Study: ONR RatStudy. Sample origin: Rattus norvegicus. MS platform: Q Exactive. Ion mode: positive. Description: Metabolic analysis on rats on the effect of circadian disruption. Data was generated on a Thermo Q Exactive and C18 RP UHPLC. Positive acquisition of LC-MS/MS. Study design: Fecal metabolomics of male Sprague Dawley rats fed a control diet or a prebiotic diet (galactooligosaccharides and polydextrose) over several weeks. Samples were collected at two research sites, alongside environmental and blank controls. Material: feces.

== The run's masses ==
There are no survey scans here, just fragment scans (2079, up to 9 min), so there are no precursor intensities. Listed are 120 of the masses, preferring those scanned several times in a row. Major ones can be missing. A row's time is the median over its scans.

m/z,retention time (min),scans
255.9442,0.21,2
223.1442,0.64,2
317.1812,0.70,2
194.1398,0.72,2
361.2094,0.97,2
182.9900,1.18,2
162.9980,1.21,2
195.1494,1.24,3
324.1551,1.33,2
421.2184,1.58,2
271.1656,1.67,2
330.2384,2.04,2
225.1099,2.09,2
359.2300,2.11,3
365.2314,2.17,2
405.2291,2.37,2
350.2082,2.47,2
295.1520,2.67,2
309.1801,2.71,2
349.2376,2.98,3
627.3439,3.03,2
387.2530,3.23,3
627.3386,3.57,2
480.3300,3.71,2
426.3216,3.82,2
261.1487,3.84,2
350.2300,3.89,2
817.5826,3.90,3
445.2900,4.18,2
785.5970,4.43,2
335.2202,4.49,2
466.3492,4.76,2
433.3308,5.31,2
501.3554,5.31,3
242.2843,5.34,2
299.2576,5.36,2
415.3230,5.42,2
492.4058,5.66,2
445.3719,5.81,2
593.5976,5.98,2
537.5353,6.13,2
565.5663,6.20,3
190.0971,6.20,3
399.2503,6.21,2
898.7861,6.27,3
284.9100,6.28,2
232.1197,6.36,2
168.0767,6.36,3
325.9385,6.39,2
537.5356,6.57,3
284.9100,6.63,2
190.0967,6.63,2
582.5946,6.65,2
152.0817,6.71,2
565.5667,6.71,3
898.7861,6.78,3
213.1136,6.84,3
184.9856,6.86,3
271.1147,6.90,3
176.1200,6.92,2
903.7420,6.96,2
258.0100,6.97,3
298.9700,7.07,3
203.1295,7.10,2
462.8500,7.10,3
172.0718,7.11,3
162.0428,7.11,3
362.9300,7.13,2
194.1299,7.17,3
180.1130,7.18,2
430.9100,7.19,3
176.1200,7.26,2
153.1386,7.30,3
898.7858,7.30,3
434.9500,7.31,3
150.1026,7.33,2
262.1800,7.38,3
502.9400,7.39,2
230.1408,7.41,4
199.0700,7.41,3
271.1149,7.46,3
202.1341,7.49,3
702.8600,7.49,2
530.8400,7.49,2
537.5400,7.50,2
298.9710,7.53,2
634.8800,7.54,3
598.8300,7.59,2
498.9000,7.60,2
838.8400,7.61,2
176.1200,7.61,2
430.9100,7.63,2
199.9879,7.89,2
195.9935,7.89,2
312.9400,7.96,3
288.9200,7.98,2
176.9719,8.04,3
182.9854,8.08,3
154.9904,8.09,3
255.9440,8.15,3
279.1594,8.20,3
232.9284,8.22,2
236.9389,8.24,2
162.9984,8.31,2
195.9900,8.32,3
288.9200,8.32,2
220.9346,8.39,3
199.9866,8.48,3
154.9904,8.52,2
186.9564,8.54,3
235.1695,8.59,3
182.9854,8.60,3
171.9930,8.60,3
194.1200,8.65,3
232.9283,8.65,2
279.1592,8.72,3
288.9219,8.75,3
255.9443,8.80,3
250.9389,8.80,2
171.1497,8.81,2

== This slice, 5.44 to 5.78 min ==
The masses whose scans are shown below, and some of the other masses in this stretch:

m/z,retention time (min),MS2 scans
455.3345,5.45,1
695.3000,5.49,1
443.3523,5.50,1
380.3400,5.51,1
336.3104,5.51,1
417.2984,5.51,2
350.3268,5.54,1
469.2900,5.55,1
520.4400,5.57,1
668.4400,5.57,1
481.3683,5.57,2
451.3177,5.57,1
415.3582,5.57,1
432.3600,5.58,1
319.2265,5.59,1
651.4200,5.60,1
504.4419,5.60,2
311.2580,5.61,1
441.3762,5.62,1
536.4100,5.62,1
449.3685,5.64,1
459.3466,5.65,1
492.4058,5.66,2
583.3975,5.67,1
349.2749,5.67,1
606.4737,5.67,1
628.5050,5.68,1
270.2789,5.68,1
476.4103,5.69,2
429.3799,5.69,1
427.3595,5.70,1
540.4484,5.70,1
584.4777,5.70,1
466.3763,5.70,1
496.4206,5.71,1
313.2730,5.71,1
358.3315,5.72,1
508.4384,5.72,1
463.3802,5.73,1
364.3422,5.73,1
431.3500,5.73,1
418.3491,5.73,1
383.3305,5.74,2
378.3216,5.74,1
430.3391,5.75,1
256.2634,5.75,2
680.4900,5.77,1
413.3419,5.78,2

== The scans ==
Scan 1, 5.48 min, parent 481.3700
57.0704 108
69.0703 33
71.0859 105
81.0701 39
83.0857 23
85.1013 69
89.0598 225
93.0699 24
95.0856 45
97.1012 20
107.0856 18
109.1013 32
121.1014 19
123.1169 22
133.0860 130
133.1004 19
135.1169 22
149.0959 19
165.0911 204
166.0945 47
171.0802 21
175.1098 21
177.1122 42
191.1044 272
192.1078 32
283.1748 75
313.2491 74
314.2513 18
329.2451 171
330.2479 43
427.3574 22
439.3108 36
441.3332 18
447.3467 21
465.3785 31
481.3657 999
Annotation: Fragments with one fitting formula: 135.1169 C10H15+, 123.1169 C9H15+, 121.1014 C9H13+, 109.1013 C8H13+, 107.0856 C8H11+, 97.1012 C7H13+, 95.0856 C7H11+, 93.0699 C7H9+, 89.0598 C4H9O2+, 85.1013 C6H13+, 83.0857 C6H11+, 81.0701 C6H9+, 71.0859 C5H11+, 69.0703 C5H9+, 57.0704 C4H9+.

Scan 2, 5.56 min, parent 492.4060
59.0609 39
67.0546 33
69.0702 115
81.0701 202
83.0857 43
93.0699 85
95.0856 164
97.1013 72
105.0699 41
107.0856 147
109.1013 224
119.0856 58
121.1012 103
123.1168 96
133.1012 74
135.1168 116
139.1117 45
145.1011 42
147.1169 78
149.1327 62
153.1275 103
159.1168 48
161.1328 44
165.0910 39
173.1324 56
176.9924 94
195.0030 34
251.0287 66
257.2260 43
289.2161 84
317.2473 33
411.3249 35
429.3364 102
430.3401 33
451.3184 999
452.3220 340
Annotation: Likely formula C30H50O4 ([M+NH4]+, ion C30H54NO4+). Some main peaks are unassigned, so the spectrum may be mixed.

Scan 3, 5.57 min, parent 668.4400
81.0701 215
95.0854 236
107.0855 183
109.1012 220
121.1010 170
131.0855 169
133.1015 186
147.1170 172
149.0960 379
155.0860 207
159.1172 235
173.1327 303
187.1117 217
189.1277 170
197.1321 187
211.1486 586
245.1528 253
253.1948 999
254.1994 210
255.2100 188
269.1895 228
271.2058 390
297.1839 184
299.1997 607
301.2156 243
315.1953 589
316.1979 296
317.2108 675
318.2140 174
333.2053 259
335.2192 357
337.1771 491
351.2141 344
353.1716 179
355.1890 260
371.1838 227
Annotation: Fragments with one fitting formula: 173.1327 C13H17+, 159.1172 C12H15+, 155.0860 C12H11+, 147.1170 C11H15+, 133.1015 C10H13+, 131.0855 C10H11+, 121.1010 C9H13+, 109.1012 C8H13+, 107.0855 C8H11+, 95.0854 C7H11+, 81.0701 C6H9+.

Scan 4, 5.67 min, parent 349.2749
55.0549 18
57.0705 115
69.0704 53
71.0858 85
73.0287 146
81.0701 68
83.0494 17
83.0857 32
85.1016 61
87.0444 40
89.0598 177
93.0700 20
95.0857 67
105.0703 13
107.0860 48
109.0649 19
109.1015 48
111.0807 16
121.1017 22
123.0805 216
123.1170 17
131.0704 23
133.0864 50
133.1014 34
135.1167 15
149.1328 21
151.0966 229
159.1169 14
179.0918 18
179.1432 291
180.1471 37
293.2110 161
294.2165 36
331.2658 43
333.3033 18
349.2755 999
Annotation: Likely formula C22H36O3 ([M+H]+, ion C22H37O3+).
Chance of each structure for C22H36O3 [M+H]+: 12,15-Epoxy-13,14-dimethyleicosa-10,12,14-trienoic acid, CCCCCc1oc(C=CCCCCCCCCC(=O)O)c(C)c1C 0.29; something else 0.71
Peak assignments: m/z 349.2755 C22H37O3+ precursor; m/z 293.2110 C18H29O3+; m/z 179.1432 C12H19O+; m/z 159.1169 C12H15+; m/z 149.1328 C11H17+; m/z 135.1167 C10H15+; m/z 133.1014 C10H13+; m/z 131.0704 C6H11O3+; m/z 123.1170 C9H15+; m/z 123.0805 C8H11O+; m/z 121.1017 C9H13+; m/z 111.0807 C7H11O+; m/z 109.1015 C8H13+; m/z 109.0649 C7H9O+; m/z 107.0860 C8H11+; m/z 105.0703 C8H9+; m/z 95.0857 C7H11+; m/z 93.0700 C7H9+; m/z 87.0444 C4H7O2+; m/z 85.1016 C6H13+; m/z 83.0857 C6H11+; m/z 83.0494 C5H7O+; m/z 81.0701 C6H9+; m/z 73.0287 C3H5O2+; m/z 71.0858 C5H11+; m/z 69.0704 C5H9+; m/z 57.0705 C4H9+; m/z 55.0549 C4H7+

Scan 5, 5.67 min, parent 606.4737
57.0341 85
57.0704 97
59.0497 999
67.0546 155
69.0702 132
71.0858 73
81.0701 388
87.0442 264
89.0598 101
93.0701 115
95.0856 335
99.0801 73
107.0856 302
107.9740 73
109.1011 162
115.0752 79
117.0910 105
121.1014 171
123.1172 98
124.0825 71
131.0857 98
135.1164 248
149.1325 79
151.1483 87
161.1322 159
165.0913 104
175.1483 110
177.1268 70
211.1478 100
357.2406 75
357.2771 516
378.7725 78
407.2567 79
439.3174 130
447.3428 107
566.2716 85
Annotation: Ion formula probably C36H64NO6+.
Peak assignments: m/z 357.2771 C24H37O2+; m/z 211.1478 C16H19+; m/z 177.1268 C12H17O+; m/z 175.1483 C13H19+; m/z 165.0913 C10H13O2+; m/z 161.1322 C12H17+; m/z 151.1483 C11H19+; m/z 149.1325 C11H17+; m/z 135.1164 C10H15+; m/z 131.0857 C10H11+; m/z 123.1172 C9H15+; m/z 121.1014 C9H13+; m/z 117.0910 C6H13O2+; m/z 115.0752 C6H11O2+; m/z 109.1011 C8H13+; m/z 107.0856 C8H11+; m/z 99.0801 C6H11O+; m/z 95.0856 C7H11+; m/z 93.0701 C7H9+; m/z 87.0442 C4H7O2+; m/z 81.0701 C6H9+; m/z 71.0858 C5H11+; m/z 69.0702 C5H9+; m/z 67.0546 C5H7+; m/z 59.0497 C3H7O+; m/z 57.0704 C4H9+; m/z 57.0341 C3H5O+

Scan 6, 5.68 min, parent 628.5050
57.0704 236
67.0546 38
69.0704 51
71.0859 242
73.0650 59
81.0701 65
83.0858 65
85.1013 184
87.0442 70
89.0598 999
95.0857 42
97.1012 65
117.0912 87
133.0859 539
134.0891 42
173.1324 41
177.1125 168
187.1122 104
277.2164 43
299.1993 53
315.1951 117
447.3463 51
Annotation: Fragments with one fitting formula: 97.1012 C7H13+, 89.0598 C4H9O2+, 87.0442 C4H7O2+, 85.1013 C6H13+, 83.0858 C6H11+, 81.0701 C6H9+, 71.0859 C5H11+, 69.0704 C5H9+, 57.0704 C4H9+. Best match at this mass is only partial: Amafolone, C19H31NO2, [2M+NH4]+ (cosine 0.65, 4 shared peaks).

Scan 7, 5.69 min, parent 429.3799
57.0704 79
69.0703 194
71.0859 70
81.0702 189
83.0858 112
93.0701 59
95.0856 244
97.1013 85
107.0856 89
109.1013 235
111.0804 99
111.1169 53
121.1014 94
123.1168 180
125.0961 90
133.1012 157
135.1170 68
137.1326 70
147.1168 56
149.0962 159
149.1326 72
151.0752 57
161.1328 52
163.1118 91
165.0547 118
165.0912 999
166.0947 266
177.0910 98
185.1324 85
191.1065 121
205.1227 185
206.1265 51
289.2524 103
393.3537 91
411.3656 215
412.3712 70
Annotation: Fragments with one fitting formula: 161.1328 C12H17+, 149.1326 C11H17+, 147.1168 C11H15+, 137.1326 C10H17+, 135.1170 C10H15+, 133.1012 C10H13+, 123.1168 C9H15+, 121.1014 C9H13+, 111.1169 C8H15+, 109.1013 C8H13+, 107.0856 C8H11+, 97.1013 C7H13+, 95.0856 C7H11+, 93.0701 C7H9+, 83.0858 C6H11+, 81.0702 C6H9+, 71.0859 C5H11+, 69.0703 C5H9+, 57.0704 C4H9+. Tentative formulas, best first: C23H49N4O3+ 0.20.

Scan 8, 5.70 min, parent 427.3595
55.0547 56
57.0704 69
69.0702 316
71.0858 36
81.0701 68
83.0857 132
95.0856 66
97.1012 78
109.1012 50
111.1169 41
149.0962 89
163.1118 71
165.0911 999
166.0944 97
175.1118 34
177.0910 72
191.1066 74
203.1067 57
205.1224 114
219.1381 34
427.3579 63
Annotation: Likely formula C29H46O2 ([M+H]+, ion C29H47O2+). Likely class: Prenol lipids.
Chance of each structure for C29H46O2 [M+H]+: CC(C)=CCCC(C)=CCCC(C)CCCC1(C)CCc2c(C)c(O)c(C)c(C)c2O1 0.49; something else 0.51
Peak assignments: m/z 427.3579 C29H47O2+ precursor; m/z 205.1224 C13H17O2+; m/z 203.1067 C13H15O2+; m/z 191.1066 C12H15O2+; m/z 177.0910 C11H13O2+; m/z 165.0911 C10H13O2+; m/z 163.1118 C11H15O+; m/z 149.0962 C10H13O+; m/z 111.1169 C8H15+; m/z 109.1012 C8H13+; m/z 97.1012 C7H13+; m/z 95.0856 C7H11+; m/z 83.0857 C6H11+; m/z 81.0701 C6H9+; m/z 69.0702 C5H9+; m/z 57.0704 C4H9+; m/z 55.0547 C4H7+

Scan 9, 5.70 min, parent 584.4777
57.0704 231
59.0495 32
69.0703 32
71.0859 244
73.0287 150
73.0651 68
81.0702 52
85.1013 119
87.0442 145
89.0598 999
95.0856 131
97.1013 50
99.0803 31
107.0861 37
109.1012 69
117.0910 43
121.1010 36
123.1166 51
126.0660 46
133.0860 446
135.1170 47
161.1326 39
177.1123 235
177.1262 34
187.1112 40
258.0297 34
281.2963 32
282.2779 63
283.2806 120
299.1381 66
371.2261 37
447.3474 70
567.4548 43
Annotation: [M+NH4]+ of C30H62O9; a weak lead is CCCCCCCCCCCCCCOCCOCCOCCOCCOCCOCCOCCOCCO or something close to it. Likely class: Organooxygen compounds.
Peak assignments: m/z 282.2779 C18H36NO+; m/z 187.1112 C13H15O+; m/z 177.1123 C8H17O4+; m/z 135.1170 C10H15+; m/z 133.0860 C6H13O3+; m/z 123.1166 C9H15+; m/z 117.0910 C6H13O2+; m/z 109.1012 C8H13+; m/z 97.1013 C7H13+; m/z 95.0856 C7H11+; m/z 89.0598 C4H9O2+; m/z 87.0442 C4H7O2+; m/z 85.1013 C6H13+; m/z 81.0702 C6H9+; m/z 73.0651 C4H9O+; m/z 73.0287 C3H5O2+; m/z 71.0859 C5H11+; m/z 57.0704 C4H9+

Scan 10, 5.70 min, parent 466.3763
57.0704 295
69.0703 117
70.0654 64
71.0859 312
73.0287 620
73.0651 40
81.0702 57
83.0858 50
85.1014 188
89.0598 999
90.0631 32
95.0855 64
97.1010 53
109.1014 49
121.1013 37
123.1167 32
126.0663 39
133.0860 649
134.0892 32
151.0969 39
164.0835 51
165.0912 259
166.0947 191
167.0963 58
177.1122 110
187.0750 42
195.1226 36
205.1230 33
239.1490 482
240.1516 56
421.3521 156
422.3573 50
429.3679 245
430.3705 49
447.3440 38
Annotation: Ion formula probably C24H52NO7+. This scan alone may not settle the call.
Chance of each structure for C24H48O7 [M+NH4]+: CCCCCCCCCCCCCC(=O)OCCOCCOCCOCCOCCO 0.04; CCCCCCCCCCCCCOCCOCCOCCOCCOCCOC=O (in silico) 0.04; CCCCCCCCCCCCOCCOCCOCCOCCOCCOC(C)=O 0.03; something else 0.89
Peak assignments: m/z 421.3521 C23H49O6+; m/z 239.1490 C10H23O6+; m/z 165.0912 C10H13O2+; m/z 109.1014 C8H13+; m/z 97.1010 C7H13+; m/z 95.0855 C7H11+; m/z 85.1014 C6H13+; m/z 83.0858 C6H11+; m/z 81.0702 C6H9+; m/z 73.0287 C3H5O2+; m/z 71.0859 C5H11+; m/z 69.0703 C5H9+; m/z 57.0704 C4H9+

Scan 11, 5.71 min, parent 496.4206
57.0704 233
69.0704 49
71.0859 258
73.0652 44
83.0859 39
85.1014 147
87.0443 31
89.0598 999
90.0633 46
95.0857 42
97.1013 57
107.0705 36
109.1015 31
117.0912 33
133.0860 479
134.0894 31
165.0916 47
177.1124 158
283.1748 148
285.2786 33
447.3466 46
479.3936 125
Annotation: [M+NH4]+ of C26H54O7; a weak lead is 3,6,9,12,15,18-Hexaoxadotriacontan-1-ol, CCCCCCCCCCCCCCOCCOCCOCCOCCOCCOCCO or something close to it.
Peak assignments: m/z 479.3936 C26H55O7+; m/z 283.1748 C12H27O7+; m/z 165.0916 C10H13O2+; m/z 97.1013 C7H13+; m/z 95.0857 C7H11+; m/z 85.1014 C6H13+; m/z 73.0652 C4H9O+; m/z 71.0859 C5H11+; m/z 69.0704 C5H9+; m/z 57.0704 C4H9+

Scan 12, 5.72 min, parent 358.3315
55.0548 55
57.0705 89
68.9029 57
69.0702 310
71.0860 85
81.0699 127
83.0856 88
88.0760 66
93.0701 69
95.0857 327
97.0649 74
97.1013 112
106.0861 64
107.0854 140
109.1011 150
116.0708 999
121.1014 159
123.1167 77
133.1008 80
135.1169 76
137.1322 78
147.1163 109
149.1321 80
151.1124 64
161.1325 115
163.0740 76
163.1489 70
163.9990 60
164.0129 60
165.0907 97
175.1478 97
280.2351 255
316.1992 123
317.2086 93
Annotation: Ion formula probably C21H44NO3+.
Peak assignments: m/z 175.1478 C13H19+; m/z 163.1489 C12H19+; m/z 161.1325 C12H17+; m/z 151.1124 C10H15O+; m/z 149.1321 C11H17+; m/z 147.1163 C11H15+; m/z 137.1322 C10H17+; m/z 135.1169 C10H15+; m/z 133.1008 C10H13+; m/z 123.1167 C9H15+; m/z 121.1014 C9H13+; m/z 116.0708 C5H10NO2+; m/z 109.1011 C8H13+; m/z 107.0854 C8H11+; m/z 106.0861 C4H12NO2+; m/z 97.1013 C7H13+; m/z 97.0649 C6H9O+; m/z 95.0857 C7H11+; m/z 93.0701 C7H9+; m/z 88.0760 C4H10NO+; m/z 83.0856 C6H11+; m/z 81.0699 C6H9+; m/z 71.0860 C5H11+; m/z 69.0702 C5H9+; m/z 57.0705 C4H9+; m/z 55.0548 C4H7+

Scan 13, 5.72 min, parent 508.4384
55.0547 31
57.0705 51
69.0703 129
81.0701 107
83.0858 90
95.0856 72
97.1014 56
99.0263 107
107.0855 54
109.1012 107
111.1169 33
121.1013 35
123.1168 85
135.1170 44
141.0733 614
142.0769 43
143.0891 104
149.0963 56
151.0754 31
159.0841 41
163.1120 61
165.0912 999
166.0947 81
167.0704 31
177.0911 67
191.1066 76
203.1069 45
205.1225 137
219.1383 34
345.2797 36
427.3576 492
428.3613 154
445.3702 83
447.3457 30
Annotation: Ion formula probably C31H58NO4+. This scan alone may not settle the call.
Peak assignments: m/z 445.3702 C29H49O3+; m/z 427.3576 C29H47O2+; m/z 205.1225 C13H17O2+; m/z 203.1069 C13H15O2+; m/z 191.1066 C12H15O2+; m/z 177.0911 C11H13O2+; m/z 165.0912 C10H13O2+; m/z 163.1120 C11H15O+; m/z 149.0963 C10H13O+; m/z 135.1170 C10H15+; m/z 123.1168 C9H15+; m/z 109.1012 C8H13+; m/z 107.0855 C8H11+; m/z 97.1014 C7H13+; m/z 95.0856 C7H11+; m/z 83.0858 C6H11+; m/z 81.0701 C6H9+; m/z 69.0703 C5H9+; m/z 57.0705 C4H9+

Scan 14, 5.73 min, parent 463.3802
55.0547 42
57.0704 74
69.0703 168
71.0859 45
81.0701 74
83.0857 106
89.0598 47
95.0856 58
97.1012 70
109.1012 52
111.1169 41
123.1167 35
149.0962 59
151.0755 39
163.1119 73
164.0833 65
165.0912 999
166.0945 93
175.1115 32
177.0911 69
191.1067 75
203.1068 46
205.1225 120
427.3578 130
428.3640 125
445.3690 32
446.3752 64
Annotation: [M+H]+ of C29H50O4; a weak lead is Cc1c(C)c2c(c(C)c1O)CCC(C)(CCCC(C)CCCC(C)(O)CCCC(C)(C)O)O2 or something close to it. Likely class: Prenol lipids.
Chance of each structure for C29H50O4 [M+H]+: Cc1c(C)c2c(c(C)c1O)CCC(C)(CCCC(C)CCCC(C)(O)CCCC(C)(C)O)O2 0.15; Cc1c(C)c2c(c(C)c1O)CCC(C)(CCCC(C)CC(O)CC(C)CCCC(C)(C)O)O2 0.05; something else 0.80
Peak assignments: m/z 428.3640 C29H48O2+•; m/z 427.3578 C29H47O2+; m/z 205.1225 C13H17O2+; m/z 203.1068 C13H15O2+; m/z 191.1067 C12H15O2+; m/z 177.0911 C11H13O2+; m/z 165.0912 C10H13O2+; m/z 163.1119 C11H15O+; m/z 149.0962 C10H13O+; m/z 111.1169 C8H15+; m/z 109.1012 C8H13+; m/z 97.1012 C7H13+; m/z 95.0856 C7H11+; m/z 83.0857 C6H11+; m/z 81.0701 C6H9+; m/z 71.0859 C5H11+; m/z 69.0703 C5H9+; m/z 57.0704 C4H9+; m/z 55.0547 C4H7+

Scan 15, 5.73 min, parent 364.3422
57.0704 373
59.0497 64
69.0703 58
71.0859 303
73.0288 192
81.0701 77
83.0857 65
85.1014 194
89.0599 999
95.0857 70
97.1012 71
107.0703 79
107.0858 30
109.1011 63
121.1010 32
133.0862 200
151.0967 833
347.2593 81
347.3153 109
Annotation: [M+NH4]+ of C20H42O4; a weak lead is 2-[2-(2-tetradecoxyethoxy)ethoxy]ethanol, CCCCCCCCCCCCCCOCCOCCOCCO or something close to it.
Peak assignments: m/z 347.3153 C20H43O4+; m/z 151.0967 C6H15O4+; m/z 109.1011 C8H13+; m/z 107.0703 C4H11O3+; m/z 97.1012 C7H13+; m/z 95.0857 C7H11+; m/z 85.1014 C6H13+; m/z 83.0857 C6H11+; m/z 81.0701 C6H9+; m/z 73.0288 C3H5O2+; m/z 71.0859 C5H11+; m/z 69.0703 C5H9+; m/z 59.0497 C3H7O+; m/z 57.0704 C4H9+

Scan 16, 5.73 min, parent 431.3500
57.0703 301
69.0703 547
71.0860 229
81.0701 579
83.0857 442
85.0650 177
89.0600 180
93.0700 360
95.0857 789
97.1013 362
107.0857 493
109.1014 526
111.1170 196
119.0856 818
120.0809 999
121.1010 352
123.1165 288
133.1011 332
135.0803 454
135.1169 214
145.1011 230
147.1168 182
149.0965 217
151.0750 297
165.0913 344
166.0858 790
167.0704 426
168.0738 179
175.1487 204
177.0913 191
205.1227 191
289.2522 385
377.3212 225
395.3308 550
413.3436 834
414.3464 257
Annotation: Losses from the precursor: 2 H2O to 395.3308. Fragments with one fitting formula: 149.0965 C10H13O+, 147.1168 C11H15+, 145.1011 C11H13+, 135.1169 C10H15+, 133.1011 C10H13+, 123.1165 C9H15+, 121.1010 C9H13+, 120.0809 C8H10N+, 119.0856 C9H11+, 111.1170 C8H15+, 109.1014 C8H13+, 107.0857 C8H11+, 97.1013 C7H13+, 95.0857 C7H11+, 93.0700 C7H9+, 89.0600 C4H9O2+, 83.0857 C6H11+, 81.0701 C6H9+, 71.0860 C5H11+, 69.0703 C5H9+, 57.0703 C4H9+.

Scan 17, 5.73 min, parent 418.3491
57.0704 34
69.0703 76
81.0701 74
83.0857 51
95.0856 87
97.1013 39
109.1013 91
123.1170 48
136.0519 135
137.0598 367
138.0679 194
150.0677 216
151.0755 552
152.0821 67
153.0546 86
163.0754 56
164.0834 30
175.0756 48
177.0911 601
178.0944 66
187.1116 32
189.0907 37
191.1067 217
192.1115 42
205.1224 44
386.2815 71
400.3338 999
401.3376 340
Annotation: Fragments with one fitting formula: 109.1013 C8H13+, 95.0856 C7H11+, 83.0857 C6H11+, 81.0701 C6H9+, 69.0703 C5H9+.

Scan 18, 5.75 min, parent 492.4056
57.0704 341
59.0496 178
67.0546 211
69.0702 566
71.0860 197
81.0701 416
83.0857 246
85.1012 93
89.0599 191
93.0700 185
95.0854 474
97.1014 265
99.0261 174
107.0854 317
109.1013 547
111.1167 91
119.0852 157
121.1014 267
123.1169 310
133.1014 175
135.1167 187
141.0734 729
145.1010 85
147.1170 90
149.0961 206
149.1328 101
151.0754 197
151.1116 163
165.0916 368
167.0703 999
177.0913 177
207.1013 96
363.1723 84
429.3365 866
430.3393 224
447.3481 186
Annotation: Ion formula probably C30H54NO4+. This scan alone may not settle the call.
Peak assignments: m/z 447.3481 C28H47O4+; m/z 429.3365 C28H45O3+; m/z 207.1013 C12H15O3+; m/z 177.0913 C11H13O2+; m/z 167.0703 C9H11O3+; m/z 165.0916 C10H13O2+; m/z 151.1116 C10H15O+; m/z 151.0754 C9H11O2+; m/z 149.1328 C11H17+; m/z 149.0961 C10H13O+; m/z 147.1170 C11H15+; m/z 145.1010 C11H13+; m/z 135.1167 C10H15+; m/z 133.1014 C10H13+; m/z 123.1169 C9H15+; m/z 121.1014 C9H13+; m/z 119.0852 C9H11+; m/z 111.1167 C8H15+; m/z 109.1013 C8H13+; m/z 107.0854 C8H11+; m/z 97.1014 C7H13+; m/z 95.0854 C7H11+; m/z 93.0700 C7H9+; m/z 85.1012 C6H13+; m/z 83.0857 C6H11+; m/z 81.0701 C6H9+; m/z 71.0860 C5H11+; m/z 69.0702 C5H9+; m/z 67.0546 C5H7+; m/z 59.0496 C3H7O+; m/z 57.0704 C4H9+

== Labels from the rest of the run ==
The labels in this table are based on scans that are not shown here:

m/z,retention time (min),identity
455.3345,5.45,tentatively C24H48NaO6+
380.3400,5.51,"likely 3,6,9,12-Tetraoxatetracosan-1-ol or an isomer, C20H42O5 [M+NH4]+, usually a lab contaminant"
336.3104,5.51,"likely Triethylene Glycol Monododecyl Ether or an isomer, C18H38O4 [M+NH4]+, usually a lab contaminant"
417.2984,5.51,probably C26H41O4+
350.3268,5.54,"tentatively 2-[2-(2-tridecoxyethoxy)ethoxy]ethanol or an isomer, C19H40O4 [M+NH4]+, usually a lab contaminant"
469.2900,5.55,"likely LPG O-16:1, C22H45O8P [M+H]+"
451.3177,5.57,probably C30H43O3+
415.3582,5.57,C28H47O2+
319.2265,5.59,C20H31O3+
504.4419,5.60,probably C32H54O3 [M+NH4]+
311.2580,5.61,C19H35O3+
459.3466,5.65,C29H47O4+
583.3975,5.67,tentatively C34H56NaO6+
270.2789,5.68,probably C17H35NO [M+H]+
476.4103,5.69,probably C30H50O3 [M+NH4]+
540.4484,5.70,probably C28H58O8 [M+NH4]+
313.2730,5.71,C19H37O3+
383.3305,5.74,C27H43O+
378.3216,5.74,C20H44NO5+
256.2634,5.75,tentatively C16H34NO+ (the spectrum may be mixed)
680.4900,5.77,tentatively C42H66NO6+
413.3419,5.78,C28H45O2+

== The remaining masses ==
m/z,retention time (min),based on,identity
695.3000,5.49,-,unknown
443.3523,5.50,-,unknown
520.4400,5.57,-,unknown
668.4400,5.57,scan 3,unknown
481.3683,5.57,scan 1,unknown
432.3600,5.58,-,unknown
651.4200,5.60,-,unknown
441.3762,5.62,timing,probably [M+H-H2O]+ of the molecule that gives 476.4103 (C30H50O3)
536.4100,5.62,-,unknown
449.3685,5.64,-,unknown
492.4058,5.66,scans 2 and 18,probably C30H50O4 [M+NH4]+ (the spectrum may be mixed)
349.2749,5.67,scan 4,probably C22H36O3 [M+H]+
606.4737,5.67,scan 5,tentatively C36H64NO6+
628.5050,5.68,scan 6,unknown
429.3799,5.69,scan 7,unknown
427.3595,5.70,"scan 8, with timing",probably [M+H-2H2O]+ of the molecule that gives 463.3802 (C29H50O4)
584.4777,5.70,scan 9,"tentatively CCCCCCCCCCCCCCOCCOCCOCCOCCOCCOCCOCCOCCO or an isomer, C30H62O9 [M+NH4]+, usually a lab contaminant"
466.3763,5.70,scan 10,tentatively C24H52NO7+
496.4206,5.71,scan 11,"tentatively 3,6,9,12,15,18-Hexaoxadotriacontan-1-ol or an isomer, C26H54O7 [M+NH4]+, usually a lab contaminant"
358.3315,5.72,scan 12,tentatively C21H44NO3+
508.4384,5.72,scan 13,tentatively C31H58NO4+
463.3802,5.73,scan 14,"tentatively Cc1c(C)c2c(c(C)c1O)CCC(C)(CCCC(C)CCCC(C)(O)CCCC(C)(C)O)O2 or an isomer, C29H50O4 [M+H]+"
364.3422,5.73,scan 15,"tentatively 2-[2-(2-tetradecoxyethoxy)ethoxy]ethanol or an isomer, C20H42O4 [M+NH4]+, usually a lab contaminant"
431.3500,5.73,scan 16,unknown
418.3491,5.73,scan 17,unknown
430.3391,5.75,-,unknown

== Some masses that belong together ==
- At 5.69 min, 2 masses probably come from one molecule, C30H50O3: 476.4103 [M+NH4]+ and 441.3762 [M+H-H2O]+.
- At 5.73 min, 2 masses probably come from one molecule, tentatively Cc1c(C)c2c(c(C)c1O)CCC(C)(CCCC(C)CCCC(C)(O)CCCC(C)(C)O)O2 or an isomer (C29H50O4): 463.3802 [M+H]+ and 427.3595 [M+H-2H2O]+.